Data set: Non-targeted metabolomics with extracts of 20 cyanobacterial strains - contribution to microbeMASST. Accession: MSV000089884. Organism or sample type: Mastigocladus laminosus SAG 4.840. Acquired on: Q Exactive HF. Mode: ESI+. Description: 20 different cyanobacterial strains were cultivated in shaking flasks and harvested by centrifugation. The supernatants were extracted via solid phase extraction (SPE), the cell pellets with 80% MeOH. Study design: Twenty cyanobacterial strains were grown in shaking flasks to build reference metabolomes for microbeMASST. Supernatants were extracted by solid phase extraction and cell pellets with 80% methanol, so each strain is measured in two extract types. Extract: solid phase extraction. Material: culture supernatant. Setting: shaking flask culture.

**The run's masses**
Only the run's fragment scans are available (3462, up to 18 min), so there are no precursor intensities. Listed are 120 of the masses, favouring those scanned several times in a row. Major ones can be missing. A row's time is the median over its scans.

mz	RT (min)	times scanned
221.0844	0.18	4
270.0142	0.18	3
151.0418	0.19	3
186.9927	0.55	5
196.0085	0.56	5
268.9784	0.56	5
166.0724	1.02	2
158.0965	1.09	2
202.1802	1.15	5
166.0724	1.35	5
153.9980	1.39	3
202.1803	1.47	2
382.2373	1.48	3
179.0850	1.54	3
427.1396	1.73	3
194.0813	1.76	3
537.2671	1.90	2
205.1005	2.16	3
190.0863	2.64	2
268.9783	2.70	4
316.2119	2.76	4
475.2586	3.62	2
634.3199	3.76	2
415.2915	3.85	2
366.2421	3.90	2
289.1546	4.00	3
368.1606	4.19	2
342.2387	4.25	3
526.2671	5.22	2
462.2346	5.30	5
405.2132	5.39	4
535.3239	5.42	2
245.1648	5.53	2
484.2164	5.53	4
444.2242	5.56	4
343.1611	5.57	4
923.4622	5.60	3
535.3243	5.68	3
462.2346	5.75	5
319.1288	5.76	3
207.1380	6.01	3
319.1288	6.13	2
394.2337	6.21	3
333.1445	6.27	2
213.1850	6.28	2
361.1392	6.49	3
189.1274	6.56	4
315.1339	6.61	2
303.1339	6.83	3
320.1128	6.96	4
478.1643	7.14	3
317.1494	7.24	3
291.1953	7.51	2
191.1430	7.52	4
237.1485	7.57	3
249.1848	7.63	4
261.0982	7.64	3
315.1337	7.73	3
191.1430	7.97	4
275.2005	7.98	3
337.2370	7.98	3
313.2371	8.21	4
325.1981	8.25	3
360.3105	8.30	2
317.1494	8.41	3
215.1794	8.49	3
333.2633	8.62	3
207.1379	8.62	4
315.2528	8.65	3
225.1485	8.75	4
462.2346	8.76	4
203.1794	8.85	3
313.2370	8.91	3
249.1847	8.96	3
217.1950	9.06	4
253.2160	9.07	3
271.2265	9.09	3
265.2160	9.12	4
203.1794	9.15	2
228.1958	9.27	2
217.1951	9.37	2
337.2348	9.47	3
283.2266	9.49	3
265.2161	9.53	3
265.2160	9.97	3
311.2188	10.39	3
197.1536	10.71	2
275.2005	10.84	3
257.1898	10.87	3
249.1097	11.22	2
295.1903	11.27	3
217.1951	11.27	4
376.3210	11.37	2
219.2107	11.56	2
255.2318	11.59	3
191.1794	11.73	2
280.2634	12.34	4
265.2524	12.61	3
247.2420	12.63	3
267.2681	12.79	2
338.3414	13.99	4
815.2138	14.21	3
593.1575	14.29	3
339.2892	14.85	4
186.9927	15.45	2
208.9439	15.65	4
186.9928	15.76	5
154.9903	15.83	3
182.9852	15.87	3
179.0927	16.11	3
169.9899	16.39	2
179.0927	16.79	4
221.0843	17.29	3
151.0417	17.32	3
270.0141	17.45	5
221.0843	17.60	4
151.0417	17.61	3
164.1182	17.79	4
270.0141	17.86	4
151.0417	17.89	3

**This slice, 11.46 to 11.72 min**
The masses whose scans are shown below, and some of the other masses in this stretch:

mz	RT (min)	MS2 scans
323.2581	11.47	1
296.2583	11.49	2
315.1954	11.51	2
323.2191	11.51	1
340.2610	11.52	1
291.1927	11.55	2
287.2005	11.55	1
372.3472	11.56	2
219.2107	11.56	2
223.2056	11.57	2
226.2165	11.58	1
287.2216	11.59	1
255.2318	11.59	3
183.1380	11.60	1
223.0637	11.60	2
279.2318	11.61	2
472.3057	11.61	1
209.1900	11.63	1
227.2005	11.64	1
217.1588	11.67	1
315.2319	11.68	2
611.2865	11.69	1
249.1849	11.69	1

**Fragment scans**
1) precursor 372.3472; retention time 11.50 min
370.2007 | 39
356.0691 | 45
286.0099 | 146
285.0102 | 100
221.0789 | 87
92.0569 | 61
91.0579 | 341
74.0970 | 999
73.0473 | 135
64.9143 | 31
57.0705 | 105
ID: The ion is C22H46NO3+. (p = 0.96).
Annotated peaks:
57.0705 C4H9+
74.0970 C4H12N+

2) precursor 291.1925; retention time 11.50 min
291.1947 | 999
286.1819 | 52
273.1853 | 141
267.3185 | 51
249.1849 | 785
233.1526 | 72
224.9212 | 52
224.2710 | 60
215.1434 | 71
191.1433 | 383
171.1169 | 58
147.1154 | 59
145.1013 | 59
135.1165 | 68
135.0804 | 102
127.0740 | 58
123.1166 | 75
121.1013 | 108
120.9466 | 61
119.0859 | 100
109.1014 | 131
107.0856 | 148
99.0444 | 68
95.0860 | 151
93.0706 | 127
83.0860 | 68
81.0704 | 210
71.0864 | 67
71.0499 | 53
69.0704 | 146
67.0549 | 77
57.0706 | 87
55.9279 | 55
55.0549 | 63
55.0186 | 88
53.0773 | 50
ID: Small ions: 121.1013 C9H13+, 109.1014 C8H13+, 107.0856 C8H11+, 99.0444 C5H7O2+, 95.0860 C7H11+, 83.0860 C6H11+, 81.0704 C6H9+, 69.0704 C5H9+.

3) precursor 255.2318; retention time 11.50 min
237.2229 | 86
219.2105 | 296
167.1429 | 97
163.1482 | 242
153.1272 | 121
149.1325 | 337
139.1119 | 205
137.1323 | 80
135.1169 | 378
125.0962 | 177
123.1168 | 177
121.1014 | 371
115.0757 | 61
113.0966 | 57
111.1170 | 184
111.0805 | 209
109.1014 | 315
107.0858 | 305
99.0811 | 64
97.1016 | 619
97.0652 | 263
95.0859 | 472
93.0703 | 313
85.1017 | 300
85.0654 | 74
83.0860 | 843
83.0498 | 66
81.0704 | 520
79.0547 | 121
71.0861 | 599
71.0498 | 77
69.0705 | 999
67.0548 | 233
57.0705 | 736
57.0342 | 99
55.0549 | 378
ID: The ion is C16H31O2+. (p = 1.00). Likely class: Fatty Acyls.
Annotated peaks:
55.0549 C4H7+
57.0342 C3H5O+
57.0705 C4H9+
67.0548 C5H7+
69.0705 C5H9+
71.0498 C4H7O+
71.0861 C5H11+
79.0547 C6H7+
81.0704 C6H9+
83.0498 C5H7O+
83.0860 C6H11+
85.0654 C5H9O+
85.1017 C6H13+
93.0703 C7H9+
95.0859 C7H11+
97.0652 C6H9O+
97.1016 C7H13+
99.0811 C6H11O+
107.0858 C8H11+
109.1014 C8H13+
111.0805 C7H11O+
111.1170 C8H15+
113.0966 C7H13O+
115.0757 C6H11O2+
121.1014 C9H13+
123.1168 C9H15+
125.0962 C8H13O+
135.1169 C10H15+
137.1323 C10H17+
139.1119 C9H15O+
153.1272 C10H17O+
167.1429 C11H19O+ loss of C5H12O
219.2105 C16H27+ loss of 2 H2O
237.2229 C16H29O+ loss of H2O

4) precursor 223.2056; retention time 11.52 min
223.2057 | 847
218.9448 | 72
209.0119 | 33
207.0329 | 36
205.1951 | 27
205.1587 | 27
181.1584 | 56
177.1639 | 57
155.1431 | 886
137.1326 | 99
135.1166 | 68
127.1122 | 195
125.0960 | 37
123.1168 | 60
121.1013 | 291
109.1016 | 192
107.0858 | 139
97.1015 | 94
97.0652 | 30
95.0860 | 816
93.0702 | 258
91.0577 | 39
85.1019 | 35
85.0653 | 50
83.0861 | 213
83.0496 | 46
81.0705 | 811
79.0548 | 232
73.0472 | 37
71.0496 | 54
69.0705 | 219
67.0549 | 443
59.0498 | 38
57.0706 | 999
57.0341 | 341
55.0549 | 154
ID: The ion is C15H27O+. (p = 1.00).
Annotated peaks:
55.0549 C4H7+
57.0341 C3H5O+
57.0706 C4H9+
67.0549 C5H7+
69.0705 C5H9+
71.0496 C4H7O+
79.0548 C6H7+
81.0705 C6H9+
83.0496 C5H7O+
83.0861 C6H11+
85.0653 C5H9O+
93.0702 C7H9+
95.0860 C7H11+
97.1015 C7H13+
107.0858 C8H11+
109.1016 C8H13+
121.1013 C9H13+
123.1168 C9H15+
127.1122 C8H15O+ loss of C7H12
135.1166 C10H15+ loss of C5H12O
137.1326 C10H17+ loss of C5H10O
155.1431 C10H19O+ loss of C5H8
177.1639 C13H21+ loss of C2H6O
181.1584 C12H21O+ loss of C3H6
223.2057 precursor

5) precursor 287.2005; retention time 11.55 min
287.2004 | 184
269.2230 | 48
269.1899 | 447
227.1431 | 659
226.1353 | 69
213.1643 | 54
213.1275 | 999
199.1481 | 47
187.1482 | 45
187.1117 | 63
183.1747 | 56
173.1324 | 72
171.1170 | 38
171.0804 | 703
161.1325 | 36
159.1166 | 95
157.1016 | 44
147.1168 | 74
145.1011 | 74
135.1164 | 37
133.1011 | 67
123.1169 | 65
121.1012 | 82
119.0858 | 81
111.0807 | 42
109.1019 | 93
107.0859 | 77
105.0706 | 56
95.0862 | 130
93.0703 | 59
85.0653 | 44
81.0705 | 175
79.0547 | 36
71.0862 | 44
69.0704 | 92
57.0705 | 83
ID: Likely formula C19H26O2 ([M+H]+, ion C19H27O2+). (p = 0.81).
Candidates for C19H26O2 [M+H]+, with the chance of each:
1,12-dihydroxy-20-norabieta-5(10),8,11,13-tetraene, CC(C)c1cc2c(cc1O)C1=C(CC2)C(C)(C)CCC1O: 0.09
COc1cc2c(cc1C(C)C)C=C1C(C)(O)CCCC12C: 0.04
other: 0.87
Annotated peaks:
57.0705 C4H9+
69.0704 C5H9+
71.0862 C5H11+
81.0705 C6H9+
85.0653 C5H9O+
93.0703 C7H9+
95.0862 C7H11+
105.0706 C8H9+
107.0859 C8H11+
109.1019 C8H13+
111.0807 C7H11O+
119.0858 C9H11+
121.1012 C9H13+
123.1169 C9H15+
133.1011 C10H13+
145.1011 C11H13+
147.1168 C11H15+
157.1016 C12H13+
159.1166 C12H15+
171.0804 C12H11O+
173.1324 C13H17+
183.1747 C12H23O+
187.1117 C13H15O+
187.1482 C14H19+
199.1481 C15H19+ loss of C4H8O2
213.1275 C15H17O+ loss of C4H10O
213.1643 C16H21+ loss of C3H6O2
227.1431 C16H19O+ loss of C3H8O
269.1899 C19H25O+ loss of H2O
287.2004 precursor

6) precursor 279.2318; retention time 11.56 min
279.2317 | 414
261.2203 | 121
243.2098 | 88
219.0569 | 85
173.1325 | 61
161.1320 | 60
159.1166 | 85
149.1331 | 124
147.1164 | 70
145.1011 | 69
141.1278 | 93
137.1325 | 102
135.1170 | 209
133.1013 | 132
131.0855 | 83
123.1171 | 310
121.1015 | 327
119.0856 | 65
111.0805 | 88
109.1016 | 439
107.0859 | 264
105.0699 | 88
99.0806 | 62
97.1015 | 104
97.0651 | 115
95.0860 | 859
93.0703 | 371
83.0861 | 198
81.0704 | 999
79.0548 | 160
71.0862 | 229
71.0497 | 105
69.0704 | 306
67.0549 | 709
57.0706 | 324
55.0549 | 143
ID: The ion is C18H31O2+. (p = 1.00). Likely class: Fatty Acyls.
Annotated peaks:
55.0549 C4H7+
57.0706 C4H9+
67.0549 C5H7+
69.0704 C5H9+
71.0497 C4H7O+
71.0862 C5H11+
79.0548 C6H7+
81.0704 C6H9+
83.0861 C6H11+
93.0703 C7H9+
95.0860 C7H11+
97.0651 C6H9O+
97.1015 C7H13+
99.0806 C6H11O+
105.0699 C8H9+
107.0859 C8H11+
109.1016 C8H13+
111.0805 C7H11O+
119.0856 C9H11+
121.1015 C9H13+
123.1171 C9H15+
131.0855 C10H11+
133.1013 C10H13+
135.1170 C10H15+
137.1325 C10H17+
141.1278 C9H17O+
145.1011 C11H13+
147.1164 C11H15+
149.1331 C11H17+
161.1320 C12H17+
279.2317 precursor

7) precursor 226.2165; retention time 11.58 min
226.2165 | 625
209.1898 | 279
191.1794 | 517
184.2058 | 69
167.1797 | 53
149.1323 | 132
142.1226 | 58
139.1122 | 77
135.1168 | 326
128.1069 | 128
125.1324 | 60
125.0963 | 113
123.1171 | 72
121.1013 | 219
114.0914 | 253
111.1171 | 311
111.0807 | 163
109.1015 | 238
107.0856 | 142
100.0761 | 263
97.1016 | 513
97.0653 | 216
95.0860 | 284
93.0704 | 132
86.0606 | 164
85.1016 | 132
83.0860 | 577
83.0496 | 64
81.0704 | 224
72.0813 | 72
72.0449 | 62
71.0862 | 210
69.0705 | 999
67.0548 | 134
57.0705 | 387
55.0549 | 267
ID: The ion is C14H28NO+. (p = 1.00). Likely class: Fatty Acyls.
Annotated peaks:
55.0549 C4H7+
57.0705 C4H9+
67.0548 C5H7+
69.0705 C5H9+
71.0862 C5H11+
72.0449 C3H6NO+
72.0813 C4H10N+
81.0704 C6H9+
83.0496 C5H7O+
83.0860 C6H11+
85.1016 C6H13+
86.0606 C4H8NO+
93.0704 C7H9+
95.0860 C7H11+
97.0653 C6H9O+
97.1016 C7H13+
100.0761 C5H10NO+
107.0856 C8H11+
109.1015 C8H13+
111.0807 C7H11O+
111.1171 C8H15+
114.0914 C6H12NO+
121.1013 C9H13+
123.1171 C9H15+
125.0963 C8H13O+
125.1324 C9H17+
128.1069 C7H14NO+ loss of C7H14
139.1122 C9H15O+ loss of C5H13N
142.1226 C8H16NO+ loss of C6H12
149.1323 C11H17+
167.1797 C12H23+ loss of C2H5NO
184.2058 C12H26N+ loss of C2H2O
191.1794 C14H23+ loss of H2O + NH3
209.1898 C14H25O+ loss of NH3
226.2165 precursor

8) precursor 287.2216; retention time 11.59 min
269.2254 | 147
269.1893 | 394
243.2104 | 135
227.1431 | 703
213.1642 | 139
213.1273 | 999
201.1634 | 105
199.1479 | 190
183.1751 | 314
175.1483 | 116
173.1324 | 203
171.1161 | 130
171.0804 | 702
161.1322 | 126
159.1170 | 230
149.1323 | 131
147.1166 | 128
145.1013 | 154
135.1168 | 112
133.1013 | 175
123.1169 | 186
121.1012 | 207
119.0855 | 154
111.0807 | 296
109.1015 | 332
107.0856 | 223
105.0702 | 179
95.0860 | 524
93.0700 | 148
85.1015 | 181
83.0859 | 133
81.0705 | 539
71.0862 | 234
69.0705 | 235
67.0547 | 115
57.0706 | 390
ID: Best ion formula, uncertain: C16H31O4+. (p = 0.87).
Annotated peaks:
57.0706 C4H9+
67.0547 C5H7+
69.0705 C5H9+
71.0862 C5H11+
81.0705 C6H9+
83.0859 C6H11+
85.1015 C6H13+
93.0700 C7H9+
95.0860 C7H11+
105.0702 C8H9+
107.0856 C8H11+
109.1015 C8H13+
111.0807 C7H11O+
119.0855 C9H11+
121.1012 C9H13+
123.1169 C9H15+
133.1013 C10H13+
135.1168 C10H15+
145.1013 C11H13+
147.1166 C11H15+
149.1323 C11H17+
173.1324 C13H17+
175.1483 C13H19+
183.1751 C12H23O+
199.1479 C15H19+
201.1634 C15H21+

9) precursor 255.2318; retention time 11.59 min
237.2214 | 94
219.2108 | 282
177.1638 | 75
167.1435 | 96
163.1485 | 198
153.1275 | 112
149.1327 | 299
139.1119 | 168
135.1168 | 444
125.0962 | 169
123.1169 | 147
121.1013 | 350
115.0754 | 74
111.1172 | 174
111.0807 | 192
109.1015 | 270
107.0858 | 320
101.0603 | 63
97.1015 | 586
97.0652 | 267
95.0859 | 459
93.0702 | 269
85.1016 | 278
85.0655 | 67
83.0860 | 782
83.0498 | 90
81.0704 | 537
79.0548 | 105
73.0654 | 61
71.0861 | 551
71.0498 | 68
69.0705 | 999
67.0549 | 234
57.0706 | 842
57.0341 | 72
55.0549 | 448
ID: The ion is C16H31O2+. (p = 1.00). Likely class: Fatty Acyls.
Annotated peaks:
55.0549 C4H7+
57.0341 C3H5O+
57.0706 C4H9+
67.0549 C5H7+
69.0705 C5H9+
71.0498 C4H7O+
71.0861 C5H11+
73.0654 C4H9O+
79.0548 C6H7+
81.0704 C6H9+
83.0498 C5H7O+
83.0860 C6H11+
85.0655 C5H9O+
85.1016 C6H13+
93.0702 C7H9+
95.0859 C7H11+
97.0652 C6H9O+
97.1015 C7H13+
101.0603 C5H9O2+
107.0858 C8H11+
109.1015 C8H13+
111.0807 C7H11O+
111.1172 C8H15+
115.0754 C6H11O2+
121.1013 C9H13+
123.1169 C9H15+
125.0962 C8H13O+
135.1168 C10H15+
139.1119 C9H15O+
153.1275 C10H17O+
167.1435 C11H19O+ loss of C5H12O
177.1638 C13H21+
219.2108 C16H27+ loss of 2 H2O
237.2214 C16H29O+ loss of H2O

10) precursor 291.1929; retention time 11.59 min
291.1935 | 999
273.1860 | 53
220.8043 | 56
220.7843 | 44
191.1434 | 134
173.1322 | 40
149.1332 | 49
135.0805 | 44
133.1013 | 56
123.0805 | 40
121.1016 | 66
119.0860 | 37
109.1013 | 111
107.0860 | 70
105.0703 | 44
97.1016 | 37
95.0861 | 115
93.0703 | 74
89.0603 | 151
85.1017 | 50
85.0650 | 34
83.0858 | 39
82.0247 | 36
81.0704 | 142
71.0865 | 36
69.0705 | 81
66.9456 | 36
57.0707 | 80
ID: The ion is C16H28NaO3+. Another ion of the same compound would help confirm this. (p = 0.97).
Annotated peaks:
57.0707 C4H9+
69.0705 C5H9+
71.0865 C5H11+
81.0704 C6H9+
83.0858 C6H11+
85.0650 C5H9O+
85.1017 C6H13+
93.0703 C7H9+
95.0861 C7H11+
97.1016 C7H13+
105.0703 C8H9+
107.0860 C8H11+
109.1013 C8H13+
119.0860 C9H11+
121.1016 C9H13+
123.0805 C8H11O+
133.1013 C10H13+
135.0805 C9H11O+
149.1332 C11H17+
173.1322 C13H17+
191.1434 C13H19O+
291.1935 precursor

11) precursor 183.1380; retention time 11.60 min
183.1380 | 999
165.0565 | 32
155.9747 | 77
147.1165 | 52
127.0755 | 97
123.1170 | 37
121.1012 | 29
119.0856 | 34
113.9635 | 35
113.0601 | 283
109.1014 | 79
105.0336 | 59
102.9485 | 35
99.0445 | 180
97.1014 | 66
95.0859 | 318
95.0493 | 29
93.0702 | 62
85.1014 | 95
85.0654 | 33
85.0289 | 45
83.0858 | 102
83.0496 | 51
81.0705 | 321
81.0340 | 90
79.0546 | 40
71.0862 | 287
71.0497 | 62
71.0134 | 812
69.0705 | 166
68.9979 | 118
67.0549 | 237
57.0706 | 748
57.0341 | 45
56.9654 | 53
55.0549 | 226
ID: Likely formula C11H18O2 ([M+H]+, ion C11H19O2+). (p = 0.94).
Candidates for C11H18O2 [M+H]+, with the chance of each:
2-hexyl-2,3-dihydropyran-4-one, CCCCCCC1CC(=O)C=CO1: 0.18
4-hexyl-3-hydroxycyclopent-2-en-1-one, CCCCCCC1CC(=O)C=C1O: 0.04
3-methyl-2-pentyl-2,3-dihydropyran-4-one, CCCCCC1OC=CC(=O)C1C: 0.04
2-methyl-2-pentyl-3H-pyran-4-one, CCCCCC1(C)CC(=O)C=CO1: 0.04
other: 0.70
Annotated peaks:
55.0549 C4H7+
57.0341 C3H5O+
57.0706 C4H9+
67.0549 C5H7+
68.9979 C3HO2+
69.0705 C5H9+
71.0134 C3H3O2+
71.0497 C4H7O+
71.0862 C5H11+
79.0546 C6H7+
81.0340 C5H5O+
81.0705 C6H9+
83.0496 C5H7O+
83.0858 C6H11+
85.0289 C4H5O2+ loss of C7H14
85.0654 C5H9O+ loss of C6H10O
85.1014 C6H13+ loss of C5H6O2
93.0702 C7H9+ loss of C4H10O2
95.0859 C7H11+ loss of C4H8O2
97.1014 C7H13+ loss of C4H6O2
99.0445 C5H7O2+ loss of C6H12
109.1014 C8H13+ loss of C3H6O2
113.0601 C6H9O2+ loss of C5H10
119.0856 C9H11+
123.1170 C9H15+ loss of C2H4O2
127.0755 C7H11O2+ loss of C4H8
147.1165 C11H15+ loss of 2 H2O
183.1380 precursor

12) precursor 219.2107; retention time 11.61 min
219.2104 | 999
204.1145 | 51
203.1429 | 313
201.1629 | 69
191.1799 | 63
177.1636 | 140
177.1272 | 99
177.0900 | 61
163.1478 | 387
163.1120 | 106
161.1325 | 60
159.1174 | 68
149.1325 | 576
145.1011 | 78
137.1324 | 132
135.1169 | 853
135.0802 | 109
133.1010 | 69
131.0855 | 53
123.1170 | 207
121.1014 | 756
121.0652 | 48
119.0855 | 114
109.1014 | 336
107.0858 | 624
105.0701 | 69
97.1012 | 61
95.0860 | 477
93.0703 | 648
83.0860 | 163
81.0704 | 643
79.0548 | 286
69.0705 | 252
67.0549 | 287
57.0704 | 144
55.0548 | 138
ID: The ion is C16H27+. (p = 1.00).
Annotated peaks:
55.0548 C4H7+
57.0704 C4H9+
67.0549 C5H7+
69.0705 C5H9+
79.0548 C6H7+
81.0704 C6H9+
83.0860 C6H11+
93.0703 C7H9+
95.0860 C7H11+
97.1012 C7H13+
105.0701 C8H9+
107.0858 C8H11+
109.1014 C8H13+
119.0855 C9H11+
121.1014 C9H13+ loss of C7H14
123.1170 C9H15+ loss of C7H12
133.1010 C10H13+ loss of C6H14
135.1169 C10H15+ loss of C6H12
137.1324 C10H17+ loss of C6H10
149.1325 C11H17+ loss of C5H10
161.1325 C12H17+ loss of C4H10
163.1478 C12H19+ loss of C4H8
177.1636 C13H21+ loss of C3H6
191.1799 C14H23+ loss of C2H4
219.2104 precursor

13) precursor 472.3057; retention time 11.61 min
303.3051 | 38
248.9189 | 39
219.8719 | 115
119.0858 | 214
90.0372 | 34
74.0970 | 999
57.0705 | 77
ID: Candidate ion formulas, none certain: C28H42NO5+, score 0.88. Under C28H42NO5+: fragments: 119.0858 C9H11+, 74.0970 C4H12N+, 57.0705 C4H9+.

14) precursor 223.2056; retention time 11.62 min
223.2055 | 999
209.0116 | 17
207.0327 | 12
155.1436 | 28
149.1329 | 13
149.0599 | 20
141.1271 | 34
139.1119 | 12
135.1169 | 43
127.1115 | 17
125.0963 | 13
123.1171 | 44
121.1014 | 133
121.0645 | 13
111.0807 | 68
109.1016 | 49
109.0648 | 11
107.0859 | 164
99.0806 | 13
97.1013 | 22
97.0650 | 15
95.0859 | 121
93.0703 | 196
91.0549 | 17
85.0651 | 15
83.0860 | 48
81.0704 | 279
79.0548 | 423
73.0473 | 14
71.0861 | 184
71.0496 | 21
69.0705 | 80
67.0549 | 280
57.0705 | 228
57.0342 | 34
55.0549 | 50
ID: Likely formula C15H26O ([M+H]+, ion C15H27O+). (p = 0.73).
Candidates for C15H26O [M+H]+, with the chance of each:
nerolidol, C=CC(C)(O)CCC=C(C)CCC=C(C)C: 0.11
Bisabolol, CC(C)=CCCC(C)(O)C1CC=C(C)CC1: 0.09
other: 0.80
Annotated peaks:
55.0549 C4H7+
57.0342 C3H5O+
57.0705 C4H9+
67.0549 C5H7+
69.0705 C5H9+
71.0496 C4H7O+
71.0861 C5H11+
79.0548 C6H7+
81.0704 C6H9+
83.0860 C6H11+
91.0549 C7H7+
93.0703 C7H9+
95.0859 C7H11+
97.1013 C7H13+
107.0859 C8H11+
109.1016 C8H13+
111.0807 C7H11O+
121.1014 C9H13+
123.1171 C9H15+
127.1115 C8H15O+ loss of C7H12
135.1169 C10H15+ loss of C5H12O
141.1271 C9H17O+ loss of C6H10
155.1436 C10H19O+ loss of C5H8
223.2055 precursor

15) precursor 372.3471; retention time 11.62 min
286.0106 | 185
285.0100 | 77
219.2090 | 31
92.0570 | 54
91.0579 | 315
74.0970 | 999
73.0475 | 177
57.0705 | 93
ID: The ion is C22H46NO3+. (p = 0.96).
Annotated peaks:
57.0705 C4H9+
74.0970 C4H12N+

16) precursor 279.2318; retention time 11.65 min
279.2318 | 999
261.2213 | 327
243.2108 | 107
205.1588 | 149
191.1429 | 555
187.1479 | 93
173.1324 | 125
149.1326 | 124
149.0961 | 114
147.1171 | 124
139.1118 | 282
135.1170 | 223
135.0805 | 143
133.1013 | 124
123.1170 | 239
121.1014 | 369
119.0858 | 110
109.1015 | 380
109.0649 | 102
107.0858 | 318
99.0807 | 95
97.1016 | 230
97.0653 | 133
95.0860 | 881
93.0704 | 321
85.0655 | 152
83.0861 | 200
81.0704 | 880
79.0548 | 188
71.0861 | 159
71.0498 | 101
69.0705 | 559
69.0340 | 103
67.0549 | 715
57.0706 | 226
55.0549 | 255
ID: The ion is C18H31O2+. (p = 1.00). Likely class: Fatty Acyls.
Annotated peaks:
55.0549 C4H7+
57.0706 C4H9+
67.0549 C5H7+
69.0340 C4H5O+
69.0705 C5H9+
71.0498 C4H7O+
71.0861 C5H11+
79.0548 C6H7+
81.0704 C6H9+
83.0861 C6H11+
85.0655 C5H9O+
93.0704 C7H9+
95.0860 C7H11+
97.0653 C6H9O+
97.1016 C7H13+
99.0807 C6H11O+
107.0858 C8H11+
109.0649 C7H9O+
109.1015 C8H13+
119.0858 C9H11+
121.1014 C9H13+
123.1170 C9H15+
133.1013 C10H13+
135.0805 C9H11O+
135.1170 C10H15+
139.1118 C9H15O+
147.1171 C11H15+
149.0961 C10H13O+
149.1326 C11H17+
191.1429 C13H19O+ loss of C5H12O
205.1588 C14H21O+ loss of C4H10O
243.2108 C18H27+ loss of 2 H2O
261.2213 C18H29O+ loss of H2O
279.2318 precursor

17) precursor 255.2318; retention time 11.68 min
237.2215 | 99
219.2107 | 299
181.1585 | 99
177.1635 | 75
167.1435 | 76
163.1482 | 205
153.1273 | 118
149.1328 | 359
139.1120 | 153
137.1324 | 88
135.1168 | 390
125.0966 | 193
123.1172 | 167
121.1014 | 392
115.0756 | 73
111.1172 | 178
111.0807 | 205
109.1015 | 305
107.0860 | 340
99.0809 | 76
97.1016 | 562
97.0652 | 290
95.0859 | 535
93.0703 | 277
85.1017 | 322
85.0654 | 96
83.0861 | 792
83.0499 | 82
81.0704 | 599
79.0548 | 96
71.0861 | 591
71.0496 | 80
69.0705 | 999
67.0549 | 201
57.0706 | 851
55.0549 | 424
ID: The ion is C16H31O2+. (p = 1.00). Likely class: Fatty Acyls.
Annotated peaks:
55.0549 C4H7+
57.0706 C4H9+
67.0549 C5H7+
69.0705 C5H9+
71.0496 C4H7O+
71.0861 C5H11+
79.0548 C6H7+
81.0704 C6H9+
83.0499 C5H7O+
83.0861 C6H11+
85.0654 C5H9O+
85.1017 C6H13+
93.0703 C7H9+
95.0859 C7H11+
97.0652 C6H9O+
97.1016 C7H13+
99.0809 C6H11O+
107.0860 C8H11+
109.1015 C8H13+
111.0807 C7H11O+
111.1172 C8H15+
115.0756 C6H11O2+
121.1014 C9H13+
123.1172 C9H15+
125.0966 C8H13O+
135.1168 C10H15+
137.1324 C10H17+
139.1120 C9H15O+
153.1273 C10H17O+
167.1435 C11H19O+ loss of C5H12O
177.1635 C13H21+
181.1585 C12H21O+ loss of C4H10O
219.2107 C16H27+ loss of 2 H2O
237.2215 C16H29O+ loss of H2O

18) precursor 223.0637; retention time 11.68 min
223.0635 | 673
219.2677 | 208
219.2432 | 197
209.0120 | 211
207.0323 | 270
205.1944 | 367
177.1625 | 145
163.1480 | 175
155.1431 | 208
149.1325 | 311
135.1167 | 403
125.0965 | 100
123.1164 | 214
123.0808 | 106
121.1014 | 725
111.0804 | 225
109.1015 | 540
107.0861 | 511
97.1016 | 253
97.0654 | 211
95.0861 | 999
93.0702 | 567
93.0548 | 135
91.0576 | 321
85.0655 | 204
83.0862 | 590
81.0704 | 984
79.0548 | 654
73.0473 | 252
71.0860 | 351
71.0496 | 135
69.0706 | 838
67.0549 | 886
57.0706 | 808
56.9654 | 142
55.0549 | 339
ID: Small ions: 125.0965 C8H13O+, 111.0804 C7H11O+, 107.0861 C8H11+, 97.1016 C7H13+, 97.0654 C6H9O+, 95.0861 C7H11+, 93.0702 C7H9+, 93.0548 C3H9O3+, 83.0862 C6H11+, 81.0704 C6H9+, 79.0548 C6H7+, 71.0860 C5H11+, 71.0496 C4H7O+.

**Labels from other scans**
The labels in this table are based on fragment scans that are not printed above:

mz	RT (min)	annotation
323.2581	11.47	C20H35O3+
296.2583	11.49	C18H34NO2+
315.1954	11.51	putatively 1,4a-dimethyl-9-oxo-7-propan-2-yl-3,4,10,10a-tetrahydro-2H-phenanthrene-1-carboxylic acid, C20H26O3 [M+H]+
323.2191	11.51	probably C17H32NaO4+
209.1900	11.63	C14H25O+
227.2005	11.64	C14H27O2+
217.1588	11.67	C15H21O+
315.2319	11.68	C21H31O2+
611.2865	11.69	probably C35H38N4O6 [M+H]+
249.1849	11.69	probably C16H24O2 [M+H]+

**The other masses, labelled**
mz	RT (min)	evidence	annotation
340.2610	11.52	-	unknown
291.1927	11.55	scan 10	probably C16H28NaO3+
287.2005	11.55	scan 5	probably C19H26O2 [M+H]+
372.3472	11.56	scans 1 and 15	C22H46NO3+
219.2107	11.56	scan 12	C16H27+
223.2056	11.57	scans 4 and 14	probably C15H26O [M+H]+
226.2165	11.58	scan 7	C14H28NO+
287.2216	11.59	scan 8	tentatively C16H31O4+
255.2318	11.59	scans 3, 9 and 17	C16H31O2+
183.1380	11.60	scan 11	probably C11H18O2 [M+H]+
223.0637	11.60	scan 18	unknown
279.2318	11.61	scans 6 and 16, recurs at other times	C18H31O2+ (perhaps background, or a peak's tail)
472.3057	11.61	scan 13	unknown